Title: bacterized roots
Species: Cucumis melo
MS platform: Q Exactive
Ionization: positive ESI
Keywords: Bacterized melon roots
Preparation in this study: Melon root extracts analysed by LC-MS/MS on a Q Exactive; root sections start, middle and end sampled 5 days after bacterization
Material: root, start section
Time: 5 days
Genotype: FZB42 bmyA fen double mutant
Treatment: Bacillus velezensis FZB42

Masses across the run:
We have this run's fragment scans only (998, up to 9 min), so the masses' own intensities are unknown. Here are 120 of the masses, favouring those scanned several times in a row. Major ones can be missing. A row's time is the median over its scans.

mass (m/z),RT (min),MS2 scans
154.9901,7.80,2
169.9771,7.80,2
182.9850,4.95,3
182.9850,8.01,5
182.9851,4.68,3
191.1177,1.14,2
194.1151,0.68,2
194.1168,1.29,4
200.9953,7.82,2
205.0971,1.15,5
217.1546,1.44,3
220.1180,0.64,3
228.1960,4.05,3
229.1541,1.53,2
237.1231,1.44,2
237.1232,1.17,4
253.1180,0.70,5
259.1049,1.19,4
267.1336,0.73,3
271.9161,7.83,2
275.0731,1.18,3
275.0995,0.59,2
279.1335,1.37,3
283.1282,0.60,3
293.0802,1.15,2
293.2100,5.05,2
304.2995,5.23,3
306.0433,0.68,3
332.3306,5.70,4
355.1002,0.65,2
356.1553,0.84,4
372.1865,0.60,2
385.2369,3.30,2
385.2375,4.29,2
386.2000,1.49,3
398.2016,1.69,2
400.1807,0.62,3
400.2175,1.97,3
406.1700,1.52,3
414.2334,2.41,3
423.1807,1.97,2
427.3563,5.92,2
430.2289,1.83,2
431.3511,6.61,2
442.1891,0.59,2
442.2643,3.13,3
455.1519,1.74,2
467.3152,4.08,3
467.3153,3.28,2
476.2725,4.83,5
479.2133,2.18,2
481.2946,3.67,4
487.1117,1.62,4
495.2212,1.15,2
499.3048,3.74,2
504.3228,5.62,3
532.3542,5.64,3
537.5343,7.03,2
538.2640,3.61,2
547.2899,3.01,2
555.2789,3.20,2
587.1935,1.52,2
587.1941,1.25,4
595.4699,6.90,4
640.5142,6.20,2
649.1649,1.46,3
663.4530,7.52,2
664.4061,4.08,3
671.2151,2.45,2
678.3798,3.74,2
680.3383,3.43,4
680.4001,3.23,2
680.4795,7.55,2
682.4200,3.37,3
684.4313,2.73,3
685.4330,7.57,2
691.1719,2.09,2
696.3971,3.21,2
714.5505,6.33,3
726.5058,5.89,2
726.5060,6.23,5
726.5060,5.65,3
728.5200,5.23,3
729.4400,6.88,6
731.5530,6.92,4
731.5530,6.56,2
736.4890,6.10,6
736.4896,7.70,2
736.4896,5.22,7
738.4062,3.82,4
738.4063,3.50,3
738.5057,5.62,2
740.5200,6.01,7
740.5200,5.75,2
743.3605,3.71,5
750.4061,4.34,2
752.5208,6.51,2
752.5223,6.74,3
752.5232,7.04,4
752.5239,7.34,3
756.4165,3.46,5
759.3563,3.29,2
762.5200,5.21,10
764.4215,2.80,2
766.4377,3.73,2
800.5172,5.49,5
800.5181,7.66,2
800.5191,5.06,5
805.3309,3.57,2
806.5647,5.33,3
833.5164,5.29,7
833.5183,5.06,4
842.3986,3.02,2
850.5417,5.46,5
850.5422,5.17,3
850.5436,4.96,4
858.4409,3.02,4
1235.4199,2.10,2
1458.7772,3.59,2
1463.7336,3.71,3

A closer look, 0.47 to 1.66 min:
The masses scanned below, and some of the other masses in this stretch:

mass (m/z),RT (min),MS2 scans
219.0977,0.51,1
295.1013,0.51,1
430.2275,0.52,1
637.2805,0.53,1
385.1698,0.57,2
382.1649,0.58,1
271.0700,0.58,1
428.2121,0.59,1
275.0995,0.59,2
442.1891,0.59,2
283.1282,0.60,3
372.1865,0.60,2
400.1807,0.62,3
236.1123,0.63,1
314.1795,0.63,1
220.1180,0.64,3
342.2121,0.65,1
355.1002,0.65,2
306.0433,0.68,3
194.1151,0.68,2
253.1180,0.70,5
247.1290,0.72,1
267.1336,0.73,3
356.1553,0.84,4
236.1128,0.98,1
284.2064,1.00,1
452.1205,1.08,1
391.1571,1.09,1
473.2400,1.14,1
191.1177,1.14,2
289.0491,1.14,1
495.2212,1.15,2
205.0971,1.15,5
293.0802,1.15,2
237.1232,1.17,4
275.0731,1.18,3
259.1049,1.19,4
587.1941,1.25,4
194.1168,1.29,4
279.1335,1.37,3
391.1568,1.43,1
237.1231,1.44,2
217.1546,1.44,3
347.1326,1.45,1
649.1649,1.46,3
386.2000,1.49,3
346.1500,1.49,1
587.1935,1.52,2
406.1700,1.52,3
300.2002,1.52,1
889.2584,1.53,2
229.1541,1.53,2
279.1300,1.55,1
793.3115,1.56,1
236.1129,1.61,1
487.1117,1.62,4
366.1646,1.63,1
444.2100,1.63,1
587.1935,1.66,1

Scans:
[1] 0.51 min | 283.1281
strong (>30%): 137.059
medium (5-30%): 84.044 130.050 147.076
Fragments: 147.076 C5H11N2O3+, 137.059 C8H9O2+, 130.050 C5H8NO3+. Likely formula C13H18N2O5 ([M+H]+, ion C13H19N2O5+). (p = 1.00). Class: Carboxylic acids and derivatives.
Candidates for C13H18N2O5 [M+H]+, with the chance of each: COc1cc(CNC(CCC(N)=O)C(=O)O)ccc1O, p=0.13 | COc1cc(CNC(=O)CCC(N)C(=O)O)ccc1O (in silico), p=0.06 | something else, p=0.81

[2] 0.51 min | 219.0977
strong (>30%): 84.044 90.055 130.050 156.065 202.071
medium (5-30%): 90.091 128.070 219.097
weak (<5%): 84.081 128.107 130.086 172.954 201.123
Fragment formulas: 156.065 C7H10NO3+, 90.055 C3H8NO2+, 84.044 C4H6NO+. [M+H]+ of Gamma-Glutamylalanine (C8H14N2O5); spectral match. CC(NC(=O)CCC(N)C(=O)O)C(=O)O. Class: Carboxylic acids and derivatives.

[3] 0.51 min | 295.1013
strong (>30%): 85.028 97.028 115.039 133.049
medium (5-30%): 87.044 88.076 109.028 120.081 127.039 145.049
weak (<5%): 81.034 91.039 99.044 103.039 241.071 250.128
Composition C11H19O9+; not identified further. (p = 1.00).
Candidates for C11H20O10 [M+H-H2O]+, with the chance of each: Vicianose, OC1COC(OCC2OC(O)C(O)C(O)C2O)C(O)C1O, p=0.15 | O=CC(O)C(O)C(O)COC1OC(CO)C(O)C(O)C1O, p=0.03 | something else, p=0.82

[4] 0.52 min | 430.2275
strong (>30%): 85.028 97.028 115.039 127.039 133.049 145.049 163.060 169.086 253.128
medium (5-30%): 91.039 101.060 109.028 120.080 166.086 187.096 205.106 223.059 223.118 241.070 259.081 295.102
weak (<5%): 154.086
Peaks explained: 253.128 C10H21O7+, 145.049 C6H9O4+, 133.049 C5H9O4+, 127.039 C6H7O3+, 97.028 C5H5O2+, 85.028 C4H5O2+. Likely formula C17H32O11 ([M+NH4]+, ion C17H36NO11+). (p = 0.96) Class: Fatty Acyls.

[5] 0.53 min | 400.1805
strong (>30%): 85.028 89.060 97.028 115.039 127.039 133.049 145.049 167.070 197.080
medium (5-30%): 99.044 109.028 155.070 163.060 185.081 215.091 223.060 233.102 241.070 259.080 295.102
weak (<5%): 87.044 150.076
Assigned ions: 197.080 C10H13O4+, 167.070 C9H11O3+, 89.060 C4H9O2+, 85.028 C4H5O2+. Likely formula C15H26O11 ([M+NH4]+, ion C15H30NO11+). (p = 0.99)

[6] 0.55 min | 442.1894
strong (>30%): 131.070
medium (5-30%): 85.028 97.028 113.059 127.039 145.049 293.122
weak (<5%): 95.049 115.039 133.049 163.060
Likely formula C17H28O12 ([M+NH4]+, ion C17H32NO12+). (p = 0.99)

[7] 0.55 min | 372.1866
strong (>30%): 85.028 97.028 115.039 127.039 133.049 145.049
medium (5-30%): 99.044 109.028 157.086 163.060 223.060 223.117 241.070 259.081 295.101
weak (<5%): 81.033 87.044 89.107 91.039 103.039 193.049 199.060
Likely formula C14H26O10 ([M+NH4]+, ion C14H30NO10+). (p = 0.94). Class: Organooxygen compounds.
Candidates for C14H26O10 [M+NH4]+, with the chance of each: CCCOC1OC(COC2OCC(O)C(O)C2O)C(O)C(O)C1O, p=0.17 | CC(C)OC1OC(COC2OCC(O)C(O)C2O)C(O)C(O)C1O, p=0.04 | CC(C)OC1OC(COC2OCC(O)(CO)C2O)C(O)C(O)C1O, p=0.03 | something else, p=0.76

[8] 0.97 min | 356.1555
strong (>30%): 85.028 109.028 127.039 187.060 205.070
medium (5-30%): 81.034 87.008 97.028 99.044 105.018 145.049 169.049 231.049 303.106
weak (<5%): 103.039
Fragment formulas: 127.039 C6H7O3+, 109.028 C6H5O2+, 85.028 C4H5O2+. Likely formula C13H22O10 ([M+NH4]+, ion C13H26NO10+). (p = 0.98)

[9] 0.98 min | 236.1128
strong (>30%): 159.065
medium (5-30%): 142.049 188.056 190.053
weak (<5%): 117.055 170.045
Fragments: 188.056 C7H10NO5+, 159.065 C7H11O4+. Best structure, with high confidence: triacetin, CC(=O)OCC(COC(C)=O)OC(C)=O (C9H14O6, [M+NH4]+). (p = 0.96). Class: Glycerolipids.
Candidates for C9H14O6 [M+NH4]+, with the chance of each: triacetin, CC(=O)OCC(COC(C)=O)OC(C)=O, p=0.96 | something else, p=0.04

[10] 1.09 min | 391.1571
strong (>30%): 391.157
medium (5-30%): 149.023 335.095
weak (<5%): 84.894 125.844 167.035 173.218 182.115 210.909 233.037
Likely formula C15H28O10 ([M+Na]+, ion C15H28NaO10+). Another ion of the same compound would help confirm this. (p = 0.93)

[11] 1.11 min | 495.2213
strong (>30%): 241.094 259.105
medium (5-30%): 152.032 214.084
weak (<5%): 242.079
Assigned product ions: 259.105 C12H16N2NaO3+, 241.094 C12H14N2NaO2+. Composition C24H32N4NaO6+; not identified further. (p = 0.97) Class: Carboxylic acids and derivatives.

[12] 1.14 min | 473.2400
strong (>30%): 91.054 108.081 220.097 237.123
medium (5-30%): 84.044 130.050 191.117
Composition C24H33N4O6+; not identified further. (p = 0.99) Class: Carboxylic acids and derivatives.

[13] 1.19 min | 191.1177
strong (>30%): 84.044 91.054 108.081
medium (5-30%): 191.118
Likely formula C11H14N2O ([M+H]+, ion C11H15N2O+). (p = 0.98)

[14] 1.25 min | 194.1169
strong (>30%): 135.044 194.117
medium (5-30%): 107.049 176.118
Composition C11H16NO2+; not identified further. (p = 0.97)

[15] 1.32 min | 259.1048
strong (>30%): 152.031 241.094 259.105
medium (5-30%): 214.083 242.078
Peaks explained: 241.094 C12H14N2NaO2+, 152.031 C5H7NNaO3+. Likely formula C12H16N2O3 ([M+Na]+, ion C12H16N2NaO3+). (p = 0.99). Class: Carboxylic acids and derivatives.
Candidates for C12H16N2O3 [M+Na]+, with the chance of each: 2-amino-5-(benzylamino)-5-oxopentanoic acid, NC(CCC(=O)NCc1ccccc1)C(=O)O (in silico), p=0.13 | 2-amino-5-(4-methylanilino)-5-oxopentanoic acid, Cc1ccc(NC(=O)CCC(N)C(=O)O)cc1, p=0.12 | something else, p=0.75

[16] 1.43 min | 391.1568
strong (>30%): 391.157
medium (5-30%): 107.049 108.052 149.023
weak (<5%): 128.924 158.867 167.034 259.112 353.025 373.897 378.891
Likely formula C15H28O10 ([M+Na]+, ion C15H28NaO10+). Another ion of the same compound would help confirm this. (p = 0.92)

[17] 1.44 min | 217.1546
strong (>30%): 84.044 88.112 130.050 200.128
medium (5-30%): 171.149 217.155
Likely formula C10H20N2O3 ([M+H]+, ion C10H21N2O3+). (p = 1.00). Class: Carboxylic acids and derivatives.
Candidates for C10H20N2O3 [M+H]+, with the chance of each: 2-amino-5-oxo-5-(pentylamino)pentanoic acid, CCCCCNC(=O)CCC(N)C(=O)O, p=0.17 | CC(C)CCNC(=O)CCC(N)C(=O)O (in silico), p=0.08 | 2-amino-5-(2-methylbutylamino)-5-oxopentanoic acid, CCC(C)CNC(=O)CCC(N)C(=O)O (in silico), p=0.05 | something else, p=0.70

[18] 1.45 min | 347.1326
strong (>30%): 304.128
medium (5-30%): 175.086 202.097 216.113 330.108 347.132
Peaks explained: 304.128 C15H18N3O4+, 216.113 C12H14N3O+. Composition C16H19N4O5+; not identified further. (p = 0.99)

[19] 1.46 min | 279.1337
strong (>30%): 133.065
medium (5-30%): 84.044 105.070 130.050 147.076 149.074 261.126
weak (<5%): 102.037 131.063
Likely formula C14H18N2O4 ([M+H]+, ion C14H19N2O4+). (p = 0.98). Class: Carboxylic acids and derivatives.
Candidates for C14H18N2O4 [M+H]+, with the chance of each: NC(=O)CCC(NCC=Cc1ccc(O)cc1)C(=O)O (in silico), p=0.08 | NC(CCC(=O)NC1CCOc2ccccc21)C(=O)O (in silico), p=0.05 | something else, p=0.87

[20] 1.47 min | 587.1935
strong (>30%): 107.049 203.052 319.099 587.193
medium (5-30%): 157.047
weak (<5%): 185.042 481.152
Likely formula C24H36O15 ([M+Na]+, ion C24H36NaO15+). (p = 0.97). Class: Fatty Acyls.
Candidates for C24H36O15 [M+Na]+, with the chance of each: CC(C)(OC1OC(CO)C(O)C(O)C1O)C(O)C(=O)OCc1ccc(OC2OC(CO)C(O)C(O)C2O)cc1, p=0.45 | CC(C)(O)C(OC1OC(CO)C(O)C(O)C1O)C(=O)OCc1ccc(OC2OC(CO)C(O)C(O)C2O)cc1 (in silico), p=0.03 | something else, p=0.52

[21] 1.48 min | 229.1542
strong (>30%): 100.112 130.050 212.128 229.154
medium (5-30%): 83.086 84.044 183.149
Assigned ions: 212.128 C11H18NO3+, 100.112 C6H14N+. Likely formula C11H20N2O3 ([M+H]+, ion C11H21N2O3+). (p = 0.99). Class: Carboxylic acids and derivatives.
Candidates for C11H20N2O3 [M+H]+, with the chance of each: 2-amino-5-(cyclohexylamino)-5-oxopentanoic acid, NC(CCC(=O)NC1CCCCC1)C(=O)O, p=0.49 | something else, p=0.51

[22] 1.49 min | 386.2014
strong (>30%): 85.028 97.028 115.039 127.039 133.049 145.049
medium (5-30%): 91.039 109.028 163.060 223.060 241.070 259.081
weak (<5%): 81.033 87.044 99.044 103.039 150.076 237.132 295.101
Comes out with scan 16, and the two masses fit one molecule, C15H28O10, as [M+Na]+ there and [M+NH4]+ here. So this ion is probably C15H32NO10+.
Candidates for C15H28O10 [M+NH4]+, with the chance of each: CCCCOC1OC(COC2OCC(O)C(O)C2O)C(O)C(O)C1O (in silico), p=0.07 | CCC(C)OC1OC(COC2OCC(O)C(O)C2O)C(O)C(O)C1O (in silico), p=0.05 | CC(C)COC1OC(COC2OCC(O)C(O)C2O)C(O)C(O)C1O (in silico), p=0.04 | something else, p=0.84

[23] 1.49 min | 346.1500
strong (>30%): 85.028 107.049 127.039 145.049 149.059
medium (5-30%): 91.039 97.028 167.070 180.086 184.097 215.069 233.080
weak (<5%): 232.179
Peaks explained: 145.049 C6H9O4+, 127.039 C6H7O3+, 107.049 C7H7O+, 85.028 C4H5O2+. Composition C15H24NO8+; not identified further. (p = 1.00) Class: Organooxygen compounds.

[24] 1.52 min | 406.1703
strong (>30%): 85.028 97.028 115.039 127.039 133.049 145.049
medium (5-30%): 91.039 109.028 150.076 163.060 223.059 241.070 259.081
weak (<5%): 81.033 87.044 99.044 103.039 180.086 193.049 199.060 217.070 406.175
Likely formula C17H24O10 ([M+NH4]+, ion C17H28NO10+). (p = 0.99).
Candidates for C17H24O10 [M+NH4]+, with the chance of each: OC1COC(OCC2OC(Oc3ccccc3)C(O)C(O)C2O)C(O)C1O, p=0.43 | OCC1OC(OCC2OC(Oc3ccccc3)C(O)C(O)C2O)C(O)C1O, p=0.22 | OCC1(O)COC(OCC2OC(Oc3ccccc3)C(O)C(O)C2O)C1O, p=0.04 | something else, p=0.31

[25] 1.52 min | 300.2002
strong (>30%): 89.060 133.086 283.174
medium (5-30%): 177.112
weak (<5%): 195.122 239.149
Peaks explained: 283.174 C12H27O7+, 133.086 C6H13O3+, 89.060 C4H9O2+. Best structure, with high confidence: Hexaethylene glycol, OCCOCCOCCOCCOCCOCCO (C12H26O7, [M+NH4]+). (p = 0.95). Class: Organooxygen compounds.
Candidates for C12H26O7 [M+NH4]+, with the chance of each: Hexaethylene glycol, OCCOCCOCCOCCOCCOCCO, p=0.95 | something else, p=0.05

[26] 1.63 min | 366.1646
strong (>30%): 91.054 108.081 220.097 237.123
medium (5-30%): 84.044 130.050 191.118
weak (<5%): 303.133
Likely formula C17H23N3O6 ([M+H]+, ion C17H24N3O6+). (p = 0.99). Class: Carboxylic acids and derivatives.
Candidates for C17H23N3O6 [M+H]+, with the chance of each: NC(CCC(=O)NC(CCC(=O)NCc1ccccc1)C(=O)O)C(=O)O (in silico), p=0.23 | something else, p=0.77

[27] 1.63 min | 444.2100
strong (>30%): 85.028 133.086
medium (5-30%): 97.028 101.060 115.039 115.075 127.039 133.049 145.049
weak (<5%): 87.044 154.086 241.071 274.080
Assigned ions: 133.086 C6H13O3+, 85.028 C4H5O2+. Likely formula C17H30O12 ([M+NH4]+, ion C17H34NO12+). (p = 0.99) Class: Fatty Acyls.

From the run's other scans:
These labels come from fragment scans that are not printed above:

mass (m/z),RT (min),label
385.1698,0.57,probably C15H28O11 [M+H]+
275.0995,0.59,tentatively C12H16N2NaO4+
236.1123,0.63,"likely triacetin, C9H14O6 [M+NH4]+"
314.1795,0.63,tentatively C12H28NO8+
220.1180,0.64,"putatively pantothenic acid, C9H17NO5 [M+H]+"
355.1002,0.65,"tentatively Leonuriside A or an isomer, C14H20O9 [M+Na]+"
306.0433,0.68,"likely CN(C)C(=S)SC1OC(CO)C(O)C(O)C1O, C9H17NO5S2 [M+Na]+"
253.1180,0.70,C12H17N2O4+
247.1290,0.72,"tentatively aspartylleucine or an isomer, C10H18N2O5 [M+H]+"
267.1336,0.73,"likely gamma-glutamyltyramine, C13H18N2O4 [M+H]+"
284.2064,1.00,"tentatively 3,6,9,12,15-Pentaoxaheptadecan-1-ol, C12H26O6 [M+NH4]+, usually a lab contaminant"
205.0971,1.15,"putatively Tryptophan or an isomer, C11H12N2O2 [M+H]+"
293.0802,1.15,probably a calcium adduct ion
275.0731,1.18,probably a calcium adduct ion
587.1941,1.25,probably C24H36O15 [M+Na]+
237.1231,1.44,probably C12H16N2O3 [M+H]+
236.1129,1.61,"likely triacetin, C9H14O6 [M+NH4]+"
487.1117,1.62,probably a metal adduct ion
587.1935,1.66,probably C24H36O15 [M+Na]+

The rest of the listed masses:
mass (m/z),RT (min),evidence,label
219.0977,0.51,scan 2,"putatively Gamma-Glutamylalanine, C8H14N2O5 [M+H]+"
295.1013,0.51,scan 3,C11H19O9+
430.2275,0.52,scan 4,probably C17H32O11 [M+NH4]+
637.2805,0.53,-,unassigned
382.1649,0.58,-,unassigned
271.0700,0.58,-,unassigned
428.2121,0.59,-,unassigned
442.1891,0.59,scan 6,probably C17H28O12 [M+NH4]+
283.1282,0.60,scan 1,probably C13H18N2O5 [M+H]+
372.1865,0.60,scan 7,probably C14H26O10 [M+NH4]+
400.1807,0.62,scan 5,probably C15H26O11 [M+NH4]+
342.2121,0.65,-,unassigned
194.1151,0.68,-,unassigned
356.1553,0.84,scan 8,probably C13H22O10 [M+NH4]+
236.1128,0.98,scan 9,"triacetin, C9H14O6 [M+NH4]+"
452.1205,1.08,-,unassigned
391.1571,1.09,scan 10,probably C15H28O10 [M+Na]+
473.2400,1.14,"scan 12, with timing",probably [2M+H]+ of the molecule that gives 259.1049 (C12H16N2O3)
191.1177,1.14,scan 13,probably C11H14N2O [M+H]+
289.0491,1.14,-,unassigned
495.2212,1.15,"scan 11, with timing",probably [2M+Na]+ of the molecule that gives 259.1049 (C12H16N2O3)
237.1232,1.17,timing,probably [M+H]+ of the molecule that gives 259.1049 (C12H16N2O3)
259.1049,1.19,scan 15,probably C12H16N2O3 [M+Na]+
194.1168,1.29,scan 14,C11H16NO2+
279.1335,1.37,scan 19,probably C14H18N2O4 [M+H]+
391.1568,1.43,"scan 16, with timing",probably [M+Na]+ of the molecule that gives 386.2000 (C15H28O10)
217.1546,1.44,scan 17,probably C10H20N2O3 [M+H]+
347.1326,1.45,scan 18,C16H19N4O5+
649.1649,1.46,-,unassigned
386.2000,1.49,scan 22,probably C15H28O10 [M+NH4]+
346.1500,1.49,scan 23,C15H24NO8+
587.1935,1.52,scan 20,probably C24H36O15 [M+Na]+
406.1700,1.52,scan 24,probably C17H24O10 [M+NH4]+
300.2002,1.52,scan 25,"Hexaethylene glycol, C12H26O7 [M+NH4]+, usually a lab contaminant"
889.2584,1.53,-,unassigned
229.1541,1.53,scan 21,probably C11H20N2O3 [M+H]+
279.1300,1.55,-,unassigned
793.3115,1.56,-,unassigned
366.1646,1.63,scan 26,probably C17H23N3O6 [M+H]+
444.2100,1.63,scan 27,probably C17H30O12 [M+NH4]+

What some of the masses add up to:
- At 1.19 min, 4 masses probably come from one molecule, C12H16N2O3: 259.1049 [M+Na]+, 237.1232 [M+H]+, 473.2400 [2M+H]+ and 495.2212 [2M+Na]+.
- At 1.49 min, 2 masses probably come from one molecule, C15H28O10: 386.2000 [M+NH4]+ and 391.1568 [M+Na]+.